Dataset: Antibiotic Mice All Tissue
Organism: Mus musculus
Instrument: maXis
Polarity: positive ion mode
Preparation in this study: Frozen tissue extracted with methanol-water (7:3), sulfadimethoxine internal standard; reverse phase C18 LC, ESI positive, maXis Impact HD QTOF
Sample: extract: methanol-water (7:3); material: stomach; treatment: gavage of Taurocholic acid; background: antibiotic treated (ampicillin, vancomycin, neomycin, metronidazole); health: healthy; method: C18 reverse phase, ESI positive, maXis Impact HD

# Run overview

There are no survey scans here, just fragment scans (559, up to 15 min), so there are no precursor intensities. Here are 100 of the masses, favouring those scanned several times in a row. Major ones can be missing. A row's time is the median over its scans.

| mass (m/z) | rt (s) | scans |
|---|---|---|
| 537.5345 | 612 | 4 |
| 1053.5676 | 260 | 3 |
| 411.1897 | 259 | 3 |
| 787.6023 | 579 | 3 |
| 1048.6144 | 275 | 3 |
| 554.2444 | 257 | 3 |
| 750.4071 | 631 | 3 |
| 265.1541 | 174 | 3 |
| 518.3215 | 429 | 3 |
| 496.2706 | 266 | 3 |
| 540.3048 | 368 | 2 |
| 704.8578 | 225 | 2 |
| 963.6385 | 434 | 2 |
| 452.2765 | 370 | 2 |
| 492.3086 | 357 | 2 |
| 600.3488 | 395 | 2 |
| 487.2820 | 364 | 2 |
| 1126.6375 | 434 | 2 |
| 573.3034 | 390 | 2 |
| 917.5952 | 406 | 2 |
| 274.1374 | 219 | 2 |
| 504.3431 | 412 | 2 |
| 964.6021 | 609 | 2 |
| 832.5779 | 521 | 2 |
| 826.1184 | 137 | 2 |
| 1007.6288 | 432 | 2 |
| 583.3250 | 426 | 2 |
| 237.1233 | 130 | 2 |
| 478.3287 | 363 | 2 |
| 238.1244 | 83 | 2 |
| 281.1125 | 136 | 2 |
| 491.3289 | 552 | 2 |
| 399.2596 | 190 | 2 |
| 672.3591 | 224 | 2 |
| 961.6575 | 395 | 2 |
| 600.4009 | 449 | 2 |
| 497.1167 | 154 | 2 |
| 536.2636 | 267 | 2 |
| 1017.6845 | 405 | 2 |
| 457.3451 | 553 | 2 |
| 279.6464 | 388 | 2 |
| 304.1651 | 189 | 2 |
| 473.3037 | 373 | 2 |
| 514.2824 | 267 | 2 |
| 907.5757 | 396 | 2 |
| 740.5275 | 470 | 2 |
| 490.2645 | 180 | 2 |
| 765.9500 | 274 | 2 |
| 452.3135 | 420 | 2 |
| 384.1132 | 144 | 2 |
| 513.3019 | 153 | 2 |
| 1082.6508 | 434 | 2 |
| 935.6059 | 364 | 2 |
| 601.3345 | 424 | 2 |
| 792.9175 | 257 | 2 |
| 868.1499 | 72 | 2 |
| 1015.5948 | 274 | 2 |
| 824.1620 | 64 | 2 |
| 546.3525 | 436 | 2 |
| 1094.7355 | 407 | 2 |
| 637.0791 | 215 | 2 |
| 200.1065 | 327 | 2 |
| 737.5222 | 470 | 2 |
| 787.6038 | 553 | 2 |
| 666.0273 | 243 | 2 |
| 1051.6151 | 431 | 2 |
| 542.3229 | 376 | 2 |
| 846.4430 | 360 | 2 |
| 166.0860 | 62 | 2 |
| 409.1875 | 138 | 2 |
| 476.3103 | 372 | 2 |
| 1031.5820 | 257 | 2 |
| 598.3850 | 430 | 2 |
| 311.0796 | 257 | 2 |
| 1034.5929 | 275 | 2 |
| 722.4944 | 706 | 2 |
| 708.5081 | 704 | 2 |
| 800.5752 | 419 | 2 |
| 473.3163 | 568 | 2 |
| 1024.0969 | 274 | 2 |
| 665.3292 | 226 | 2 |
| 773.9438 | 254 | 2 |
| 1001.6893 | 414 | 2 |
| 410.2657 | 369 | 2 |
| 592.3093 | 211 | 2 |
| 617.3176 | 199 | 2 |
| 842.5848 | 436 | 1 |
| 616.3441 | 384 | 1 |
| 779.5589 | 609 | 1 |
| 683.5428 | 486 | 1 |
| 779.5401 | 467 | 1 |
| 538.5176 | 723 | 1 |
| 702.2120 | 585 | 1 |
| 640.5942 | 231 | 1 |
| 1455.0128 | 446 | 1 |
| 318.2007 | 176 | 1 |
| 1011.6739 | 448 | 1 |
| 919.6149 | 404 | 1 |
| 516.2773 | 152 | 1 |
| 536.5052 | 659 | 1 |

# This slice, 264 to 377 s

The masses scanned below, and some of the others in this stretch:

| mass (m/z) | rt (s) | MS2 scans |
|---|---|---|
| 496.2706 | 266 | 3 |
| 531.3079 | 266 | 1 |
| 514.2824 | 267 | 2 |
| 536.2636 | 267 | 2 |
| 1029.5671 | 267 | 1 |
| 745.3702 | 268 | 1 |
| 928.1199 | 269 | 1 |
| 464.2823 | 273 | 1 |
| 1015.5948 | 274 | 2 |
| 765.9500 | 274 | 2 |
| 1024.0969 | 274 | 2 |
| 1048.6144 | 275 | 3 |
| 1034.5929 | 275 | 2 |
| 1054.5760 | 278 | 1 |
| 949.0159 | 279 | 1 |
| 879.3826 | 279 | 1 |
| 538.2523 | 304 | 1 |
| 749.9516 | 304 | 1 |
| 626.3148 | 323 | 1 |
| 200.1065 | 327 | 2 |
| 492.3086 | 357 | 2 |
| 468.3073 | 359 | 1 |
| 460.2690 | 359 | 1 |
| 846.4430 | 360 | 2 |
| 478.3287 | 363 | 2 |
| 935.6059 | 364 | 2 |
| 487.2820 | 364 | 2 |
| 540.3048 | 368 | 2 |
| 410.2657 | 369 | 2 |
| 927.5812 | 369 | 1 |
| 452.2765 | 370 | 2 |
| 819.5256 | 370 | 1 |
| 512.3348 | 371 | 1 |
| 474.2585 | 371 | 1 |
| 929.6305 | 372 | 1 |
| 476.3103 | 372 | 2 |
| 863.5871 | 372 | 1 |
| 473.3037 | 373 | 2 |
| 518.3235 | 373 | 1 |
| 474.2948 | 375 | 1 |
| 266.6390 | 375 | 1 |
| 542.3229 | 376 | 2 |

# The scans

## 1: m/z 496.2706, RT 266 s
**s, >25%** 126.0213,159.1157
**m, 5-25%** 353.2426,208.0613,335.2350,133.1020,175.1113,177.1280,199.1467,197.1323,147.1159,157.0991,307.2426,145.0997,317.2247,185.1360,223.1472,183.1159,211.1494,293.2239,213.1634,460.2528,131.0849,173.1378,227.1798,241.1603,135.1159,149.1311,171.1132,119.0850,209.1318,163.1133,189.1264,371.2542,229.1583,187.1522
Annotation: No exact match. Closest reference: taurohyocholic acid, CC(CCC(=O)NCCS(=O)(=O)O)C1CCC2C3C(O)C(O)C4CC(O)CCC4(C)C3CCC12C ([M+H-H2O]+ 498.2884), shifted by -2.0157 (-H2). (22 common, 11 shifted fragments) That gives C26H42NO6S+. The scaffold is a hypothesis.
Assigned peaks:
  460.2528: C26H38NO4S+ (loss of 2 H2O)
  335.2350: C24H31O+
  317.2247: C24H29+
  293.2239: C22H29+
  241.1603: C14H25OS+
  229.1583: C16H21O+
  227.1798: C17H23+
  223.1472: C17H19+
  213.1634: C16H21+
  209.1318: C16H17+
  199.1467: C15H19+
  197.1323: C15H17+
  189.1264: C13H17O+
  187.1522: C11H23S+
  185.1360: C11H21S+
  183.1159: C14H15+
  177.1280: C12H17O+
  175.1113: C12H15O+
  159.1157: C12H15+
  149.1311: C11H17+
  147.1159: C11H15+
  145.0997: C11H13+
  135.1159: C10H15+
  133.1020: C10H13+
  131.0849: C10H11+
  126.0213: C2H8NO3S+

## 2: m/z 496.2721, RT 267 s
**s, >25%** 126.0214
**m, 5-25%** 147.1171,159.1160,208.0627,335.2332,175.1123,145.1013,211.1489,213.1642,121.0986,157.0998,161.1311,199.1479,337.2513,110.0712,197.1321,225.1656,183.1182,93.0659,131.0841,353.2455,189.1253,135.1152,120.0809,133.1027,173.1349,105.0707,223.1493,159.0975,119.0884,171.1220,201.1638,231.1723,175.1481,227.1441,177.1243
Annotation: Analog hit: (((3a,4b,7a)-3,4,7-trihydroxy-24-oxocholan-24-yl)amino)ethanesulfonic acid | CC(CCC(=O)NCCS(=O)(=O)O)C1CCC2C3C(O)CC4C(O)C(O)CCC4(C)C3CCC12C | [M+H-2H2O]+ | delta +15.9949 | +O. (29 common, 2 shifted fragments) That gives C26H42NO6S+. Treat the relationship as a lead only.
Assigned peaks:
  353.2455: C24H33O2+
  337.2513: C24H33O+
  335.2332: C24H31O+
  225.1656: C14H25S+
  213.1642: C16H21+
  211.1489: C16H19+
  208.0627: C7H14NO4S+
  201.1638: C15H21+
  199.1479: C15H19+
  197.1321: C15H17+
  189.1253: C13H17O+
  183.1182: C11H19S+
  175.1481: C13H19+
  175.1123: C12H15O+
  173.1349: C10H21S+
  161.1311: C12H17+
  159.1160: C12H15+
  157.0998: C12H13+
  147.1171: C11H15+
  145.1013: C11H13+
  135.1152: C10H15+
  133.1027: C7H17S+
  131.0841: C10H11+
  126.0214: C2H8NO3S+
  119.0884: C6H15S+
  105.0707: C8H9+

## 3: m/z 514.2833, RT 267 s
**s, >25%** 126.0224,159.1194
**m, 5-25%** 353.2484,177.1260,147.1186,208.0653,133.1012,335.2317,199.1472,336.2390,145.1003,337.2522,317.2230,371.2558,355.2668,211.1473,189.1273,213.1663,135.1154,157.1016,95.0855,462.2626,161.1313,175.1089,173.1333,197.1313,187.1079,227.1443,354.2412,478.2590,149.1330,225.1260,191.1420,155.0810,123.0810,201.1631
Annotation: Level 3: related to the [M+H-H2O]+ ion of taurohyocholic acid, CC(CCC(=O)NCCS(=O)(=O)O)C1CCC2C3C(O)C(O)C4CC(O)CCC4(C)C3CCC12C, with +O (+15.9949 Da). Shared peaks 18, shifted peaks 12. Ion formula C26H44NO7S+. Treat the relationship as a lead only.
Assigned peaks:
  478.2590: C26H40NO5S+ (loss of 2 H2O)
  371.2558: C24H35O3+
  355.2668: C21H39O2S+
  336.2390: C16H34NO6+
  225.1260: C16H17O+
  213.1663: C13H25S+
  211.1473: C16H19+
  201.1631: C15H21+
  199.1472: C15H19+
  197.1313: C15H17+
  191.1420: C13H19O+
  189.1273: C13H17O+
  177.1260: C12H17O+
  173.1333: C13H17+
  161.1313: C12H17+
  159.1194: C9H19S+
  157.1016: C12H13+
  149.1330: C11H17+
  147.1186: C8H19S+
  145.1003: C11H13+
  135.1154: C10H15+
  133.1012: C10H13+
  126.0224: C2H8NO3S+
  123.0810: C8H11O+

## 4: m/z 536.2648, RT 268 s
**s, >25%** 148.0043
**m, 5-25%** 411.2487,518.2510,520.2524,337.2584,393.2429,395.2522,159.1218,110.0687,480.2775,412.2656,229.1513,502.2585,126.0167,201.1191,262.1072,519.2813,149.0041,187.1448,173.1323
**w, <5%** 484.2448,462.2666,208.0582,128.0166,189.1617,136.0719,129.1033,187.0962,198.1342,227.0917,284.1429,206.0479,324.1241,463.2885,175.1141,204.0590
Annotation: C26H43NNaO7S+; most likely C26H43NO7S as [M+Na]+. No structure assigned. Class: Steroids and steroid derivatives.
Possible structures for C26H43NO7S [M+Na]+ (probability):
  7% CC(CCC(=O)NCCS(=O)(=O)O)C1CCC2C3C(OO)C=C4CC(O)CCC4(C)C3CCC12C (in silico)
  6% 7-oxo-taurodeoxycholate, CC(CCC(=O)NCCS(=O)(=O)O)C1CCC2C3C(=O)CC4CC(O)CCC4(C)C3CC(O)C12C
  6% CC(CCC(=O)NCCS(=O)(=O)O)C1CCC2C3C(O)C(=O)C4CC(O)CCC4(C)C3CCC12C (in silico)
  81% not listed
Assigned peaks:
  518.2510: C26H41NNaO6S+ (loss of H2O)
  411.2487: C24H36NaO4+
  395.2522: C24H36NaO3+
  337.2584: C17H37O6+
  227.0917: C11H15O5+
  206.0479: C7H12NO4S+
  187.0962: C9H15O4+
  173.1323: C13H17+
  148.0043: C2H7NNaO3S+
  136.0719: C6H11NNaO+
  128.0166: C5H6NOS+
  126.0167: C3H5NNaO3+

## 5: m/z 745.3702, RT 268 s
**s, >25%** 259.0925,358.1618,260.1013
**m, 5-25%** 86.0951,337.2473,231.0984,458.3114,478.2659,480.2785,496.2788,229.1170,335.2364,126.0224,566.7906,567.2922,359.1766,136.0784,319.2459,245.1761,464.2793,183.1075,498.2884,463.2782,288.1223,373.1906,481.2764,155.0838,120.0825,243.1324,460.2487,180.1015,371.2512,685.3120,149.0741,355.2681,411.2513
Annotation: Low-mass fragments fit 86.0951 C5H12N+. Possible markers: 86.0951 (leucine or isoleucine immonium). Ranked ion formulas (unconfirmed): C43H57N2O5S2+, score 0.23. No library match.

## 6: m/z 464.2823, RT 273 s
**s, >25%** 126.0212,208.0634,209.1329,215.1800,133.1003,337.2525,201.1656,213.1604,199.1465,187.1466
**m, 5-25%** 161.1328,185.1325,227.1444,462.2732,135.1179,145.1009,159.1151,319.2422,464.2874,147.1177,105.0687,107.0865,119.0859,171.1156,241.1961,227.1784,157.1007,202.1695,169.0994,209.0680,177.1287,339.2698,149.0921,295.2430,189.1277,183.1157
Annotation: Best ion formula, uncertain: C26H42NO4S+. Class: Steroids and steroid derivatives.
Assigned peaks:
  227.1784: C17H23+
  215.1800: C16H23+
  209.1329: C16H17+
  208.0634: C7H14NO4S+
  201.1656: C12H25S+
  199.1465: C15H19+
  189.1277: C13H17O+
  187.1466: C14H19+
  185.1325: C14H17+
  183.1157: C14H15+
  177.1287: C9H21OS+
  171.1156: C13H15+
  169.0994: C13H13+
  161.1328: C12H17+
  159.1151: C12H15+
  157.1007: C12H13+
  147.1177: C11H15+
  145.1009: C11H13+
  135.1179: C10H15+
  133.1003: C10H13+
  126.0212: C2H8NO3S+
  119.0859: C9H11+
  107.0865: C8H11+
  105.0687: C8H9+

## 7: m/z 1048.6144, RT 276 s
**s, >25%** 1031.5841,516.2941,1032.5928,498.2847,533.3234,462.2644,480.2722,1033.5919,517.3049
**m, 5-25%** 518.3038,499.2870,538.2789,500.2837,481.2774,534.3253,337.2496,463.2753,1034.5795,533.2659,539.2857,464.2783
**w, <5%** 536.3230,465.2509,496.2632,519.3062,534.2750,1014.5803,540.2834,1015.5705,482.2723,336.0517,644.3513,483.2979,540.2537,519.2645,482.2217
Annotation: Ion formula C52H94N3O14S2+; adduct and structure open. Another ion of the same compound would help confirm this.
Assigned peaks:
  1031.5841: C52H91N2O14S2+ (loss of NH3)

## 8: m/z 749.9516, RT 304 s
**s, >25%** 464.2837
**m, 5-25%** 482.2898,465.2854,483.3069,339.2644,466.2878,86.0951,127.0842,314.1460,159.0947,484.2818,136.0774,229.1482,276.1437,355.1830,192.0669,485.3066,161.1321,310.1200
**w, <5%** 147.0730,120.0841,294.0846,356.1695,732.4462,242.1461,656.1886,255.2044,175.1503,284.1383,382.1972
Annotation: Low-mass fragments fit 161.1321 C12H17+, 86.0951 C5H12N+. No formula scored well. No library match.

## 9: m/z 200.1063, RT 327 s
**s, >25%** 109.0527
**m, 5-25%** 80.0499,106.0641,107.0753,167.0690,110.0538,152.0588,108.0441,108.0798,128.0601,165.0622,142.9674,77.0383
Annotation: C13H14NO+; most likely C13H13NO as [M+H]+. No structure assigned. Class: Benzene and substituted derivatives.
Assigned peaks:
  108.0441: C6H6NO+ (loss of C7H8)
  106.0641: C7H8N+ (loss of C6H6O)
  80.0499: C5H6N+
  77.0383: C6H5+

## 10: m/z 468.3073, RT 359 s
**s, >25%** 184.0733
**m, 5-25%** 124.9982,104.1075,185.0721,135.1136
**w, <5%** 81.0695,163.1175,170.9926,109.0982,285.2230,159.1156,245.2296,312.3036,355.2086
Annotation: LPC 14:0, C22H46NO7P, [M+H]+; lysophosphatidylcholine by its class-specific fragments.
Assigned peaks:
  184.0733: C5H15NO4P+
  124.9982: C2H6O4P+
  104.1075: C5H14NO+
  81.0695: C6H9+

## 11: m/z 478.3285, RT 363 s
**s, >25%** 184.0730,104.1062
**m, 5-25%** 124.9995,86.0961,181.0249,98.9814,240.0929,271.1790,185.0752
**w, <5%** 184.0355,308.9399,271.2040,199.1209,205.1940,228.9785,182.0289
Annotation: Ion formula C24H49NO6P+; adduct and structure open. Class: Glycerophospholipids.
Assigned peaks:
  205.1940: C15H25+
  184.0730: C5H15NO4P+
  184.0355: C4H11NO5P+
  181.0249: C5H10O5P+
  124.9995: C2H6O4P+
  104.1062: C5H14NO+
  86.0961: C5H12N+

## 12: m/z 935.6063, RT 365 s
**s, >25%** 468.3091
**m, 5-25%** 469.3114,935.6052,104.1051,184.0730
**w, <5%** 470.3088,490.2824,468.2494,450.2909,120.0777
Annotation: Appears at about the same time as scan 10, and the two masses fit one molecule, C22H46NO7P, as [M+H]+ there and [2M+H]+ here. The ion is then C44H93N2O14P2+.
Assigned peaks:
  935.6052: C44H93N2O14P2+ (precursor)
  184.0730: C5H15NO4P+

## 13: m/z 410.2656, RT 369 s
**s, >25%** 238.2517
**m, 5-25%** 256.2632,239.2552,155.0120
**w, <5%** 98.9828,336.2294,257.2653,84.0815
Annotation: [M+H]+ of LPE O-14:1, C19H40NO6P.
Assigned peaks:
  256.2632: C16H34NO+
  238.2517: C16H32N+
  98.9828: H4O4P+

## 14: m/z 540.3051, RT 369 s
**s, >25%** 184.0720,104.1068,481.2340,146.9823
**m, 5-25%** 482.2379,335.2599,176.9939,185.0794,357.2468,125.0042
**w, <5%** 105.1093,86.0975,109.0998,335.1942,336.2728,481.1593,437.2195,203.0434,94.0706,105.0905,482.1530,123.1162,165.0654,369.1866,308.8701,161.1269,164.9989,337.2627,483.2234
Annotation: Ion formula C26H48NNaO7P+; adduct and structure open. Class: Glycerophospholipids.
Assigned peaks:
  481.2340: C23H39NaO7P+ (loss of C3H9N)
  104.1068: C5H14NO+
  86.0975: C5H12N+

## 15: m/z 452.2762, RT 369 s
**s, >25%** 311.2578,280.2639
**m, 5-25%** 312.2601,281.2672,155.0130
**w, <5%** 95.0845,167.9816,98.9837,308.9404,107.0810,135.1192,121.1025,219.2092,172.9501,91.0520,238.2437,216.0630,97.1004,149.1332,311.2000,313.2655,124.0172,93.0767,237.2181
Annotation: Level 3: LPE 16:1 | C21H42NO7P | [M+H]+. The chain is known only by its carbons and double bonds.
Assigned peaks:
  311.2578: C19H35O3+
  280.2639: C18H34NO+
  98.9837: H4O4P+
  95.0845: C7H11+

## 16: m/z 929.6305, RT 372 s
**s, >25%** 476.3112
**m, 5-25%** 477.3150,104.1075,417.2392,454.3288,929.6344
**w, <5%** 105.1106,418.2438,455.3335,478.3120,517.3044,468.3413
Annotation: Tentatively the lipid LPC O-14:0 (C22H48NO6P, [2M+Na]+). Another ion of the same compound would help confirm this.
Assigned peaks:
  929.6344: C44H96N2NaO12P2+ (precursor)
  104.1075: C5H14NO+

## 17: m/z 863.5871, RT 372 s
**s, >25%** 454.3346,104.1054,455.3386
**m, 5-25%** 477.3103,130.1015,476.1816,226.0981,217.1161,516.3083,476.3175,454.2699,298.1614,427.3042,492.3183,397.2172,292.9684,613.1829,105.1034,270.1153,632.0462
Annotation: Low-mass fragments fit 105.1034 C4H13N2O+, 104.1054 C5H14NO+. Possible markers: 104.1054 (choline). No formula scored well. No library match.

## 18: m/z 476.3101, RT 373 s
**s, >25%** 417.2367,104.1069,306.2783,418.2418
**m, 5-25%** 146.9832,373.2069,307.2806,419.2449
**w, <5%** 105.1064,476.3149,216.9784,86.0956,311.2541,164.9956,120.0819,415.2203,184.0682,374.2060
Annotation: Appears at about the same time as scan 16, and the two masses fit one molecule, C22H48NO6P, as [2M+Na]+ there and [M+Na]+ here. That would make the ion C22H48NNaO6P+.
Assigned peaks:
  476.3149: C22H48NNaO6P+ (precursor)
  417.2367: C19H39NaO6P+ (loss of C3H9N)
  146.9832: C4H4O4P+
  104.1069: C5H14NO+

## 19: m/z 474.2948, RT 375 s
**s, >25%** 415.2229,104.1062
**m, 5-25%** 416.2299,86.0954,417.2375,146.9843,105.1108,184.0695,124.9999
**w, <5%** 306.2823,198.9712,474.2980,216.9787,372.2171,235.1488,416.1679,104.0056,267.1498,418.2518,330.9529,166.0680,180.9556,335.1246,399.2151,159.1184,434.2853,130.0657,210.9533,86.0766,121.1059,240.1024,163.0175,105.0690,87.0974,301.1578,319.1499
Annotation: Probably LPC O-14:1, C22H46NO6P, as [M+Na]+.
Assigned peaks:
  474.2980: C22H46NNaO6P+ (precursor)
  417.2375: C19H39NaO6P+ (loss of C3H7N)
  415.2229: C19H37NaO6P+ (loss of C3H9N)
  146.9843: C4H4O4P+
  104.1062: C5H14NO+
  86.0954: C5H12N+

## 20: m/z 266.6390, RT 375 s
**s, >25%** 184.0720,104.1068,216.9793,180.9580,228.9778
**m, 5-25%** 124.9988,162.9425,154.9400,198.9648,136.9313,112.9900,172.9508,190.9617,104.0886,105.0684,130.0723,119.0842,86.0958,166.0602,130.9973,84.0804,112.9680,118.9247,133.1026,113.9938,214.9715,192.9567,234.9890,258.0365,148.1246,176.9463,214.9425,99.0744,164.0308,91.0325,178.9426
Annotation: No formula scored well. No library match.

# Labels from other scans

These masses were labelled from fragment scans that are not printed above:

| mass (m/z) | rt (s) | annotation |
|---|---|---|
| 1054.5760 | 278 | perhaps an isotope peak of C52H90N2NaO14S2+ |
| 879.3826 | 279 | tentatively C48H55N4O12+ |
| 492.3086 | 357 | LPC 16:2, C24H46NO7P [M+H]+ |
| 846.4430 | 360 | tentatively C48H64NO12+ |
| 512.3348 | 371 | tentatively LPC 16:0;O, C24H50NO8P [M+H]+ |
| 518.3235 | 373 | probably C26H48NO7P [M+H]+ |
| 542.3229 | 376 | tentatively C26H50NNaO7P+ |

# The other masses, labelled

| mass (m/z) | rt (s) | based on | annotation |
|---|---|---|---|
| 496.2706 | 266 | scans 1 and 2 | C26H42NO6S+ |
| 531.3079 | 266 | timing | probably [M+NH4]+ of the molecule that gives 536.2636 (C26H43NO7S) |
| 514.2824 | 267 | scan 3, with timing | probably [M+H]+ of the molecule that gives 536.2636 (C26H43NO7S) |
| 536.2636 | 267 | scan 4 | probably C26H43NO7S [M+Na]+ |
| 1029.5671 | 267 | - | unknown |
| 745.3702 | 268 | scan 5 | unknown |
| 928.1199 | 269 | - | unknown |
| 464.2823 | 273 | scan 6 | tentatively C26H42NO4S+ |
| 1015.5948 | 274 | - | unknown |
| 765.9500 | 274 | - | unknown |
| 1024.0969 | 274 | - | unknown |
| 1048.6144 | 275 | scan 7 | probably C52H94N3O14S2+ |
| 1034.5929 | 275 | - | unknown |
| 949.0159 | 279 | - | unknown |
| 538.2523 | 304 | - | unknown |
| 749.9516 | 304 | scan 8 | unknown |
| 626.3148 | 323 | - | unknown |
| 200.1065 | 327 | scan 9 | probably C13H13NO [M+H]+ |
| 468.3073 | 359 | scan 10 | LPC 14:0, C22H46NO7P [M+H]+ |
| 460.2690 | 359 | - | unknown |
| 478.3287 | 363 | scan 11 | C24H49NO6P+ |
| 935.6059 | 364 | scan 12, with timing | probably [2M+H]+ of the molecule that gives 468.3073 (LPC 14:0) |
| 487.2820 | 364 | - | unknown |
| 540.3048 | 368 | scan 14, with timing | probably [M+Na]+ of the molecule that gives 518.3235 (C26H48NO7P) |
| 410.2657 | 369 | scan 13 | LPE O-14:1, C19H40NO6P [M+H]+ |
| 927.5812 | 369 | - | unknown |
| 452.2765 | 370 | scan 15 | LPE 16:1, C21H42NO7P [M+H]+ |
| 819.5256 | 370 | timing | probably [2M+H]+ of the molecule that gives 410.2657 (LPE O-14:1) |
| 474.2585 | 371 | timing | probably [M+Na]+ of the molecule that gives 452.2765 (LPE 16:1) |
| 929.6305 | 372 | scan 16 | tentatively LPC O-14:0, C22H48NO6P [2M+Na]+ |
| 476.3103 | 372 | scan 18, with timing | probably [M+Na]+ of the molecule that gives 929.6305 (tentatively LPC O-14:0) |
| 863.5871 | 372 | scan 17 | unknown |
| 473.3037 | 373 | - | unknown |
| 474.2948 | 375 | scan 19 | likely LPC O-14:1, C22H46NO6P [M+Na]+ |
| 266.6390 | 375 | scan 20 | unknown |

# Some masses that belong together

- At 267 s, 3 masses probably come from one molecule, C26H43NO7S: 536.2636 [M+Na]+, 514.2824 [M+H]+ and 531.3079 [M+NH4]+.
- At 359 s, 2 masses probably come from one molecule, LPC 14:0 (C22H46NO7P): 468.3073 [M+H]+ and 935.6059 [2M+H]+.
- At 369 s, 2 masses probably come from one molecule, LPE O-14:1 (C19H40NO6P): 410.2657 [M+H]+ and 819.5256 [2M+H]+.
- At 370 s, 2 masses probably come from one molecule, LPE 16:1 (C21H42NO7P): 452.2765 [M+H]+ and 474.2585 [M+Na]+.
- At 372 s, 2 masses probably come from one molecule, tentatively LPC O-14:0 (C22H48NO6P): 929.6305 [2M+Na]+ and 476.3103 [M+Na]+.
- At 373 s, 2 masses probably come from one molecule, C26H48NO7P: 518.3235 [M+H]+ and 540.3048 [M+Na]+.